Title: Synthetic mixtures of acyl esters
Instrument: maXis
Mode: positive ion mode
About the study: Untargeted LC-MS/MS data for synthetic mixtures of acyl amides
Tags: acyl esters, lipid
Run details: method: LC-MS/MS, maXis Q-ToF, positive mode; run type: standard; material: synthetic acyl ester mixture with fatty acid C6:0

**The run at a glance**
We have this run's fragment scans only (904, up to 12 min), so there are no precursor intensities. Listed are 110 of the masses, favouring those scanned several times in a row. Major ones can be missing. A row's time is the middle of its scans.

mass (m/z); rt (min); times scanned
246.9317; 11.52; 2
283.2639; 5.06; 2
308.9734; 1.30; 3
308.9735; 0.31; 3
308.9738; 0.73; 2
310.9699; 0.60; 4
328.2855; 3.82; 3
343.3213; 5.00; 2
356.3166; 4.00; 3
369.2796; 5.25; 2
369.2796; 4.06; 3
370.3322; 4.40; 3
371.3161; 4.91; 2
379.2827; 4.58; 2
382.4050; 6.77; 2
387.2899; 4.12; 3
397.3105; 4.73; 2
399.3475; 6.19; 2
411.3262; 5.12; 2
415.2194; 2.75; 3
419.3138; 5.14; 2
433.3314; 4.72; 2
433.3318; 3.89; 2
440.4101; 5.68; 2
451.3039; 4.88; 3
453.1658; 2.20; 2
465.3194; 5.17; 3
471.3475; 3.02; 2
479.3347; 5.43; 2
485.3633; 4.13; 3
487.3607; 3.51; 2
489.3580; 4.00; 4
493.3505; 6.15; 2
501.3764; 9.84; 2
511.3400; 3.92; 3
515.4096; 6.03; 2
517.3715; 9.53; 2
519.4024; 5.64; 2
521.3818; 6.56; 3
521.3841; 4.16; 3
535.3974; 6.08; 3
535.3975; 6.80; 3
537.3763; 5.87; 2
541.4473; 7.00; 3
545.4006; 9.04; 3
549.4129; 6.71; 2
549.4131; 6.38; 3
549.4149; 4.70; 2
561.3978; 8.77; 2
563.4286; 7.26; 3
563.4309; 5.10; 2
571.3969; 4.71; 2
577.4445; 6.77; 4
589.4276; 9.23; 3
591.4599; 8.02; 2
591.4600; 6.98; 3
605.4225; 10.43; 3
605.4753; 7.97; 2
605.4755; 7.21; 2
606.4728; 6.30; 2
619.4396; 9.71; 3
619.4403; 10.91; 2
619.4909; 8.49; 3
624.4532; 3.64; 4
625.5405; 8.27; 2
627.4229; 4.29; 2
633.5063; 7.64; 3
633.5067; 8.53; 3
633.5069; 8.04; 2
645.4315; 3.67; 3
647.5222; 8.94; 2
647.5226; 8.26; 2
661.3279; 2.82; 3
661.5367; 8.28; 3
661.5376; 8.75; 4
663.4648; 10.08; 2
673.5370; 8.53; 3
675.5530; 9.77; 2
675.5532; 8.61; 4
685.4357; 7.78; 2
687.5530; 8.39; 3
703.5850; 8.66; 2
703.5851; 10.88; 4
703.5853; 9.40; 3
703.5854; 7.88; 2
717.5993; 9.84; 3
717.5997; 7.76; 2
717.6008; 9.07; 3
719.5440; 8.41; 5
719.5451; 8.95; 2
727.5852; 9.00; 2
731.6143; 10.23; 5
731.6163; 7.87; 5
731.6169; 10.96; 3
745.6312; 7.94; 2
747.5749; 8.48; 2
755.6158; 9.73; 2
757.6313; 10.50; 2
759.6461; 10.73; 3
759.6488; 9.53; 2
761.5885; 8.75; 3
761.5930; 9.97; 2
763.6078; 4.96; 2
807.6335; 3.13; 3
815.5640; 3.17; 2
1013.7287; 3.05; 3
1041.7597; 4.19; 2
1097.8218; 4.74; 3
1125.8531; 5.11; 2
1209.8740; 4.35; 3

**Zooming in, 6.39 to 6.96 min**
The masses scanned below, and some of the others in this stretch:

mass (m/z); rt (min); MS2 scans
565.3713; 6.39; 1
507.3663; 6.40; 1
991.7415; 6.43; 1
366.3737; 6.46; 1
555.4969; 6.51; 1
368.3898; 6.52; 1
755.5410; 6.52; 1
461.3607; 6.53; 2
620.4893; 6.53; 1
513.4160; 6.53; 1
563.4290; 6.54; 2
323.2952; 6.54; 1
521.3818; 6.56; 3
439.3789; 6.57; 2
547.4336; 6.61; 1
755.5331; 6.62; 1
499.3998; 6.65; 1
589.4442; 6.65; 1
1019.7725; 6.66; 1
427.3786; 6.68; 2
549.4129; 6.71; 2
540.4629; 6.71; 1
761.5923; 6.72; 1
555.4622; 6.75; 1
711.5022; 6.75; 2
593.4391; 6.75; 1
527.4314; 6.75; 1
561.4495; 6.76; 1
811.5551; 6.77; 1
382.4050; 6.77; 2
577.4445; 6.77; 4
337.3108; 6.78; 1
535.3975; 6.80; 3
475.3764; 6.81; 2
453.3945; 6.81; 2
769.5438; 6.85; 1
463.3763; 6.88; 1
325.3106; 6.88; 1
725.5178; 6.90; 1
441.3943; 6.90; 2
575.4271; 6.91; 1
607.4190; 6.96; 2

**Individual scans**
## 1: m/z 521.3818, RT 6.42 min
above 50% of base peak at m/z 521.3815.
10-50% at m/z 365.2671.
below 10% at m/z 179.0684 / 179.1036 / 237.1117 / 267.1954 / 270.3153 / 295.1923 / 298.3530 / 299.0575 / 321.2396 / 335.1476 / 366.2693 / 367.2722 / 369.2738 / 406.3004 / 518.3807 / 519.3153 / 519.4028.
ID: Likely formula C29H54O6 ([M+Na]+, ion C29H54NaO6+). This scan alone may not settle the call. Confidence 0.72.
Peak formulas, by exact mass:
m/z 179.0684 C8H12NaO3+
m/z 179.1036 C9H16NaO2+
m/z 237.1117 C13H17O4+
m/z 267.1954 C16H27O3+
m/z 321.2396 C18H34NaO3+
m/z 521.3815 precursor

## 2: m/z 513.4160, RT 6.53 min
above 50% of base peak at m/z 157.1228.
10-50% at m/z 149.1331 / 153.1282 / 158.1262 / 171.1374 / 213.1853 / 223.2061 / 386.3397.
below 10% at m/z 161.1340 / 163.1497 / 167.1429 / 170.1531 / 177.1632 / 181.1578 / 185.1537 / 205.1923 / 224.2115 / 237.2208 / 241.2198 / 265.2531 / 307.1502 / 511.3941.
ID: Likely formula C30H56O6 ([M+H]+, ion C30H57O6+). Confidence 0.79.
Candidates for C30H56O6 [M+H]+, with the chance of each:
10% 9,10-di(hexanoyloxy)octadecanoic acid, CCCCCCCCC(OC(=O)CCCCC)C(CCCCCCCC(=O)O)OC(=O)CCCCC
3% 14,14-di(octanoyloxy)tetradecanoic acid, CCCCCCCC(=O)OC(CCCCCCCCCCCCC(=O)O)OC(=O)CCCCCCC
3% 2-(9-octadecan-9-yloxy-9-oxononyl)propanedioic acid, CCCCCCCCCC(CCCCCCCC)OC(=O)CCCCCCCCC(C(=O)O)C(=O)O
84% other
Peak formulas, by exact mass:
m/z 149.1331 C11H17+
m/z 157.1228 C9H17O2+
m/z 167.1429 C11H19O+
m/z 171.1374 C10H19O2+
m/z 181.1578 C12H21O+
m/z 185.1537 C11H21O2+
m/z 213.1853 C13H25O2+
m/z 223.2061 C15H27O+
m/z 265.2531 C18H33O+

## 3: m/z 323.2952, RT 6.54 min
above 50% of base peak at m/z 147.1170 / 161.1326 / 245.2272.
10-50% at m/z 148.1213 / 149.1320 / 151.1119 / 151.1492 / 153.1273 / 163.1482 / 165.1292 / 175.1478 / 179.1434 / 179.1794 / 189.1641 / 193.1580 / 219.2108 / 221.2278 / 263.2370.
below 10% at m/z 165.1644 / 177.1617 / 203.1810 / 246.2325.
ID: Tentatively the lipid FA 18:2 ester of isopropanol (C21H38O2, [M+H]+). Confidence 0.63.
Peak formulas, by exact mass:
m/z 147.1170 C11H15+
m/z 149.1320 C11H17+
m/z 151.1119 C10H15O+
m/z 153.1273 C10H17O+
m/z 161.1326 C12H17+
m/z 163.1482 C12H19+
m/z 165.1644 C12H21+
m/z 175.1478 C13H19+
m/z 179.1434 C12H19O+
m/z 179.1794 C13H23+
m/z 193.1580 C13H21O+
m/z 219.2108 C16H27+
m/z 263.2370 C18H31O+ (C3H8O lost)

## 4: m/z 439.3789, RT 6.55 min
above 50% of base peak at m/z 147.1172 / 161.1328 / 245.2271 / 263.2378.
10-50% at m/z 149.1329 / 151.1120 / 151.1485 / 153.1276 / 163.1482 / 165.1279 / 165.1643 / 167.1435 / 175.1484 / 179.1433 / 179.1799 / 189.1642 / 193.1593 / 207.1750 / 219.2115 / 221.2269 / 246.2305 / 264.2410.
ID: The ion is C27H51O4+. Confidence 0.99.
Peak formulas, by exact mass:
m/z 147.1172 C11H15+
m/z 149.1329 C11H17+
m/z 151.1120 C10H15O+
m/z 151.1485 C11H19+
m/z 153.1276 C10H17O+
m/z 161.1328 C12H17+
m/z 163.1482 C12H19+
m/z 165.1279 C11H17O+
m/z 165.1643 C12H21+
m/z 167.1435 C11H19O+
m/z 175.1484 C13H19+
m/z 179.1433 C12H19O+
m/z 179.1799 C13H23+
m/z 189.1642 C14H21+
m/z 193.1593 C13H21O+
m/z 221.2269 C16H29+

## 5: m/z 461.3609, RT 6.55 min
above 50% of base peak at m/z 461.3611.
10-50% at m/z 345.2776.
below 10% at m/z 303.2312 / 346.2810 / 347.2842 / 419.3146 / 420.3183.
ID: Best ion formula, uncertain: C27H50NaO4+. This scan alone may not settle the call.

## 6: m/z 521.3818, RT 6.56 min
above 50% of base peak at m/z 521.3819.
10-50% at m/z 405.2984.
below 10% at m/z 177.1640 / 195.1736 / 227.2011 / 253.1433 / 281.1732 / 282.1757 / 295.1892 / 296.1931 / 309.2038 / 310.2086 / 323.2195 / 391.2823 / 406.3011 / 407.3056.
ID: Likely formula C29H54O6 ([M+Na]+, ion C29H54NaO6+). This scan alone may not settle the call. Confidence 0.73.
Peak formulas, by exact mass:
m/z 281.1732 C16H25O4+
m/z 295.1892 C17H27O4+
m/z 309.2038 C16H30NaO4+
m/z 391.2823 C22H40NaO4+
m/z 405.2984 C23H42NaO4+
m/z 521.3819 precursor

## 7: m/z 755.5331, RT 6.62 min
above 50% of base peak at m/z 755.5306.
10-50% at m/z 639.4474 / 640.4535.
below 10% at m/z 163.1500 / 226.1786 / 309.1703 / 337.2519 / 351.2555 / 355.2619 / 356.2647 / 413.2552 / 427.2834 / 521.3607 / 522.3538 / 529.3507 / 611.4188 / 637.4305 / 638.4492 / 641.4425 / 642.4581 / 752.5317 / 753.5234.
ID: Ranked ion formulas (unconfirmed): C41H76N2O8P+ 0.11. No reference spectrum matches.

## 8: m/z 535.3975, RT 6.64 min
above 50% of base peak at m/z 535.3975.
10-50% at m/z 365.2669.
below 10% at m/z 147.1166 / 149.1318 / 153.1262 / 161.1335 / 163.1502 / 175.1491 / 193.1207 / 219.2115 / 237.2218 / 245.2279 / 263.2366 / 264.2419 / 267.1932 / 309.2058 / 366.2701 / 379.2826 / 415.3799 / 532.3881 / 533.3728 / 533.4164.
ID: Best ion formula, uncertain: C30H56NaO6+. This scan alone may not settle the call. Confidence 0.78.
Peak formulas, by exact mass:
m/z 147.1166 C11H15+
m/z 149.1318 C11H17+
m/z 153.1262 C10H17O+
m/z 237.2218 C16H29O+
m/z 263.2366 C18H31O+
m/z 267.1932 C14H28NaO3+
m/z 309.2058 C18H29O4+
m/z 535.3975 precursor

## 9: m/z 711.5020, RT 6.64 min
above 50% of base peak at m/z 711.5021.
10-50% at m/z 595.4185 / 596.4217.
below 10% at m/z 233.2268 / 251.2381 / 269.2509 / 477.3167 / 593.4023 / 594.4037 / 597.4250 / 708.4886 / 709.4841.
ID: Best ion formula, uncertain: C38H72NaO10+. Confidence 0.51.
Peak formulas, by exact mass:
m/z 595.4185 C32H60NaO8+
m/z 711.5021 precursor

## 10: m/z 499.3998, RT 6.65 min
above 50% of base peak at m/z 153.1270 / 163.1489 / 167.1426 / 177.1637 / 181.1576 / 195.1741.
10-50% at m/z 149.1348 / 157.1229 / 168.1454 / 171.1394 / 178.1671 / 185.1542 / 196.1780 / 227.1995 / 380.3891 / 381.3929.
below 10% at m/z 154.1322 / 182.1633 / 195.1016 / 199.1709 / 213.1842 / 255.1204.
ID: Best ion formula, uncertain: C29H55O6+. This scan alone may not settle the call. Confidence 0.79.
Peak formulas, by exact mass:
m/z 153.1270 C10H17O+
m/z 157.1229 C9H17O2+
m/z 167.1426 C11H19O+
m/z 177.1637 C13H21+
m/z 181.1576 C12H21O+
m/z 185.1542 C11H21O2+
m/z 195.1016 C11H15O3+
m/z 195.1741 C13H23O+
m/z 213.1842 C13H25O2+
m/z 227.1995 C14H27O2+

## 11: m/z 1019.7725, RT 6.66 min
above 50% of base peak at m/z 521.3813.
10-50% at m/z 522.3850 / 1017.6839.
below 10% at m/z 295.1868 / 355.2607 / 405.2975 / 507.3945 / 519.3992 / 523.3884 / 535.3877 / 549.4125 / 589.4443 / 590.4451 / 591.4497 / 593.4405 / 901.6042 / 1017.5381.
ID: Best ion formula, uncertain: C58H108NaO12+. Another ion of the same compound would help confirm this. Some main peaks are unassigned, so the spectrum may be mixed.

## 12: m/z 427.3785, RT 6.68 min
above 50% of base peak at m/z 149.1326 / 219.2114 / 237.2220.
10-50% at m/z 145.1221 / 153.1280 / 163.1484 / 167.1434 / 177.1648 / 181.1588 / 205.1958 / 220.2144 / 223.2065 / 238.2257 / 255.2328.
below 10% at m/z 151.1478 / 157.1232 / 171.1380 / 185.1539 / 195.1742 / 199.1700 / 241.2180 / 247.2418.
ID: [M+H]+ of C26H50O4; a weak lead is 6-icosan-9-yloxy-6-oxohexanoic acid, CCCCCCCCCCCC(CCCCCCCC)OC(=O)CCCCC(=O)O or something close to it. Confidence 0.52.
Peak formulas, by exact mass:
m/z 145.1221 C8H17O2+
m/z 149.1326 C11H17+
m/z 151.1478 C11H19+
m/z 153.1280 C10H17O+
m/z 163.1484 C12H19+
m/z 167.1434 C11H19O+
m/z 171.1380 C10H19O2+
m/z 181.1588 C12H21O+
m/z 185.1539 C11H21O2+
m/z 195.1742 C13H23O+
m/z 237.2220 C16H29O+

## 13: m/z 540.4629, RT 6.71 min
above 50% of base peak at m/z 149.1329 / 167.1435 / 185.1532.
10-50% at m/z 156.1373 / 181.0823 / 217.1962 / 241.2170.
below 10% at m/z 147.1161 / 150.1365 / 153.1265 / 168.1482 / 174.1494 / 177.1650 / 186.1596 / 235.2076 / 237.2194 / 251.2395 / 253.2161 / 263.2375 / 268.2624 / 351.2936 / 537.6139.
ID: Best ion formula, uncertain: C32H62NO5+. Confidence 0.51.
Peak formulas, by exact mass:
m/z 147.1161 C11H15+
m/z 149.1329 C11H17+
m/z 153.1265 C10H17O+
m/z 156.1373 C9H18NO+
m/z 167.1435 C11H19O+
m/z 174.1494 C9H20NO2+
m/z 185.1532 C11H21O2+
m/z 253.2161 C16H29O2+
m/z 263.2375 C18H31O+
m/z 268.2624 C17H34NO+

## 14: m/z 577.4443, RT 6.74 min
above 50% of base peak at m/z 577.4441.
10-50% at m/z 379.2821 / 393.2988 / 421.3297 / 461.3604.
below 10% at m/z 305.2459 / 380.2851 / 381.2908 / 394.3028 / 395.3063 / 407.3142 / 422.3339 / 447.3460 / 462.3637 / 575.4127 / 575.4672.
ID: Best ion formula, uncertain: C33H62NaO6+. This scan alone may not settle the call. Confidence 0.89.
Peak formulas, by exact mass:
m/z 393.2988 C24H41O4+
m/z 461.3604 C27H50NaO4+
m/z 577.4441 precursor

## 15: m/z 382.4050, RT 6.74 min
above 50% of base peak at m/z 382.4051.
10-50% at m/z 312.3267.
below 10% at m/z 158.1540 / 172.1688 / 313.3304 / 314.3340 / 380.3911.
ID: [M+H]+ of C25H51NO; probably amylamine-C20:0, CCCCCCCCCCCCCCCCCCCC(=O)NCCCCC or a near isomer. Confidence 0.84.
Candidates for C25H51NO [M+H]+, with the chance of each:
23% amylamine-C20:0, CCCCCCCCCCCCCCCCCCCC(=O)NCCCCC
5% CCCCCCCCCCCCCCCCCCCC(=O)NCC(C)CC (in silico)
3% CCCCCCCCCCCCCCCCCCCC(=O)NCCC(C)C (in silico)
69% other
Peak formulas, by exact mass:
m/z 158.1540 C9H20NO+
m/z 312.3267 C20H42NO+ (C5H10 lost)
m/z 382.4051 precursor

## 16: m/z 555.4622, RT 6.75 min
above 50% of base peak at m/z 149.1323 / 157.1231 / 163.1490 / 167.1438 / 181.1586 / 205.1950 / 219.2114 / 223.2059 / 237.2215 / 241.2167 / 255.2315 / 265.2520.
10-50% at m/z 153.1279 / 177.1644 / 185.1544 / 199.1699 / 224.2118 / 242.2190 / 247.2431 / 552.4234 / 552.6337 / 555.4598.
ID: Likely formula C33H62O6 ([M+H]+, ion C33H63O6+). Confidence 0.96. Class: Fatty Acyls.
Peak formulas, by exact mass:
m/z 149.1323 C11H17+
m/z 153.1279 C10H17O+
m/z 177.1644 C13H21+
m/z 181.1586 C12H21O+
m/z 205.1950 C15H25+
m/z 223.2059 C15H27O+
m/z 237.2215 C16H29O+
m/z 241.2167 C15H29O2+
m/z 255.2315 C16H31O2+
m/z 265.2520 C18H33O+
m/z 555.4598 precursor

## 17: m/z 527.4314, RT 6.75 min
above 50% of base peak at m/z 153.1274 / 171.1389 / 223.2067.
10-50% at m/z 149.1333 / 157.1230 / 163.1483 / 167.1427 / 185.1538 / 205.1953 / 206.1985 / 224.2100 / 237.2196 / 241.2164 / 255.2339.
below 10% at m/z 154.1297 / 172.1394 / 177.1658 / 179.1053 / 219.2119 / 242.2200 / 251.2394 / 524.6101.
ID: Low-mass fragments fit 167.1427 C11H19O+, 163.1483 C12H19+, 153.1274 C10H17O+. Formula: undetermined. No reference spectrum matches.

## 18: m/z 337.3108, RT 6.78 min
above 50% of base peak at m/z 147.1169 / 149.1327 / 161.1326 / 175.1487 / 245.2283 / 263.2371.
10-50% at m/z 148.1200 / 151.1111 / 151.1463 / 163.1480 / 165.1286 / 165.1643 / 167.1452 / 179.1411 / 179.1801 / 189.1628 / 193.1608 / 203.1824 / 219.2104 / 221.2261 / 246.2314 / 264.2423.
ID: Low-mass fragments fit 163.1480 C12H19+, 149.1327 C11H17+. Formula: undetermined. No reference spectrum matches.

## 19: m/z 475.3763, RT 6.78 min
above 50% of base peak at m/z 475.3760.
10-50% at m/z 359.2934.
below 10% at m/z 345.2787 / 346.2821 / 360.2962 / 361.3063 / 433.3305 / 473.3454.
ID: The ion is C28H52NaO4+. This scan alone may not settle the call.

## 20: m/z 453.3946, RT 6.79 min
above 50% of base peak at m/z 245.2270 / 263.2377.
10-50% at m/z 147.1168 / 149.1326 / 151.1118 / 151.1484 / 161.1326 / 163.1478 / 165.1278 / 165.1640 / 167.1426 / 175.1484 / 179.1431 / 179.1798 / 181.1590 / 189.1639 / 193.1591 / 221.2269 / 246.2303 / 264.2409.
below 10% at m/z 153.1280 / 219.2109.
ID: Likely formula C28H52O4 ([M+H]+, ion C28H53O4+). Confidence 0.99.
Peak formulas, by exact mass:
m/z 147.1168 C11H15+
m/z 149.1326 C11H17+
m/z 151.1118 C10H15O+
m/z 151.1484 C11H19+
m/z 153.1280 C10H17O+
m/z 161.1326 C12H17+
m/z 163.1478 C12H19+
m/z 165.1278 C11H17O+
m/z 165.1640 C12H21+
m/z 167.1426 C11H19O+
m/z 175.1484 C13H19+
m/z 179.1431 C12H19O+
m/z 179.1798 C13H23+
m/z 181.1590 C12H21O+
m/z 189.1639 C14H21+
m/z 193.1591 C13H21O+
m/z 219.2109 C16H27+
m/z 221.2269 C16H29+
m/z 245.2270 C18H29+
m/z 263.2377 C18H31O+

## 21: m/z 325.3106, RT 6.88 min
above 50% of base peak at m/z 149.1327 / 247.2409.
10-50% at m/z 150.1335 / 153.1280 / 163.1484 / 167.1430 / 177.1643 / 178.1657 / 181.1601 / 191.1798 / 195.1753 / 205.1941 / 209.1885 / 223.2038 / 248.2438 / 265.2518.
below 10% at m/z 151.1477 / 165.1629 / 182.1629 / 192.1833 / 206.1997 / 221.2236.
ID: Best ion formula, uncertain: C21H41O2+. Possibly formed in the source. Confidence 0.69.
Peak formulas, by exact mass:
m/z 149.1327 C11H17+
m/z 151.1477 C11H19+
m/z 153.1280 C10H17O+
m/z 163.1484 C12H19+
m/z 165.1629 C12H21+
m/z 167.1430 C11H19O+
m/z 177.1643 C13H21+
m/z 247.2409 C18H31+
m/z 265.2518 C18H33O+ (C3H8O lost)

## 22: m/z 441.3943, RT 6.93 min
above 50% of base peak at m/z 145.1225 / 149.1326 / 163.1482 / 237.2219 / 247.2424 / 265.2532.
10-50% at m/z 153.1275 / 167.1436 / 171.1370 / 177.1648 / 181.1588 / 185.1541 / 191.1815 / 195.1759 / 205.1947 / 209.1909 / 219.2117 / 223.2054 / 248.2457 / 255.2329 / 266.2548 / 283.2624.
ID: Likely formula C27H52O4 ([M+H]+, ion C27H53O4+). Confidence 0.98. Class: Fatty Acyls.
Peak formulas, by exact mass:
m/z 145.1225 C8H17O2+
m/z 149.1326 C11H17+
m/z 153.1275 C10H17O+
m/z 163.1482 C12H19+
m/z 167.1436 C11H19O+
m/z 171.1370 C10H19O2+
m/z 181.1588 C12H21O+
m/z 185.1541 C11H21O2+
m/z 205.1947 C15H25+
m/z 223.2054 C15H27O+
m/z 237.2219 C16H29O+
m/z 265.2532 C18H33O+
m/z 283.2624 C18H35O2+

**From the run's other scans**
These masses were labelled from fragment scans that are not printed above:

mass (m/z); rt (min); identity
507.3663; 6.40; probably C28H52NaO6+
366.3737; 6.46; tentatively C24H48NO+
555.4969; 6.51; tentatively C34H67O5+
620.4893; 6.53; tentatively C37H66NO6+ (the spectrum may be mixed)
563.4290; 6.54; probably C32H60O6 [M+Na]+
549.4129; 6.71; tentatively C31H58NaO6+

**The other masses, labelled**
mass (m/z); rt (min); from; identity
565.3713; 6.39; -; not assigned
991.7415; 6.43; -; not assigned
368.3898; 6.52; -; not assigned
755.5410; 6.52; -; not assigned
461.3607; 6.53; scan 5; tentatively C27H50NaO4+
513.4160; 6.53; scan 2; probably C30H56O6 [M+H]+
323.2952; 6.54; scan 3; tentatively FA 18:2 ester of isopropanol, C21H38O2 [M+H]+
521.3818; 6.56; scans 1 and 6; probably C29H54O6 [M+Na]+
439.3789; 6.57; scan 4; C27H51O4+
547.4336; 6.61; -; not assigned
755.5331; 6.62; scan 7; not assigned
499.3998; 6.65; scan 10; tentatively C29H55O6+
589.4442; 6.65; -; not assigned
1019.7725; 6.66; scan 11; tentatively C58H108NaO12+ (the spectrum may be mixed)
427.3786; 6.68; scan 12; tentatively 6-icosan-9-yloxy-6-oxohexanoic acid or an isomer, C26H50O4 [M+H]+
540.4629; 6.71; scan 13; tentatively C32H62NO5+
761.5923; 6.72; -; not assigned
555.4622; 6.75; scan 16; probably C33H62O6 [M+H]+
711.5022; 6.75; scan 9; tentatively C38H72NaO10+
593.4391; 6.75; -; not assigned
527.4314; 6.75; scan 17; not assigned
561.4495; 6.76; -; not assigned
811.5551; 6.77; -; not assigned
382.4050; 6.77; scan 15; likely amylamine-C20:0 or an isomer, C25H51NO [M+H]+
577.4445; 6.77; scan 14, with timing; probably [M+Na]+ of the molecule that gives 555.4622 (C33H62O6)
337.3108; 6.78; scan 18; not assigned
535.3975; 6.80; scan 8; tentatively C30H56NaO6+
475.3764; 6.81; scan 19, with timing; probably [M+Na]+ of the molecule that gives 453.3945 (C28H52O4)
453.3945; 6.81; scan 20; probably C28H52O4 [M+H]+
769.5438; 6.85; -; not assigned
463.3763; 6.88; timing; probably [M+Na]+ of the molecule that gives 441.3943 (C27H52O4)
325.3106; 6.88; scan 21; tentatively C21H41O2+
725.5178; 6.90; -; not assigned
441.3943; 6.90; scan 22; probably C27H52O4 [M+H]+
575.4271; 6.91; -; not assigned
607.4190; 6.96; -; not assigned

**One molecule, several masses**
- At 6.75 min, 2 masses probably come from one molecule, C33H62O6: 555.4622 [M+H]+ and 577.4445 [M+Na]+.
- At 6.81 min, 2 masses probably come from one molecule, C28H52O4: 453.3945 [M+H]+ and 475.3764 [M+Na]+.
- At 6.90 min, 2 masses probably come from one molecule, C27H52O4: 441.3943 [M+H]+ and 463.3763 [M+Na]+.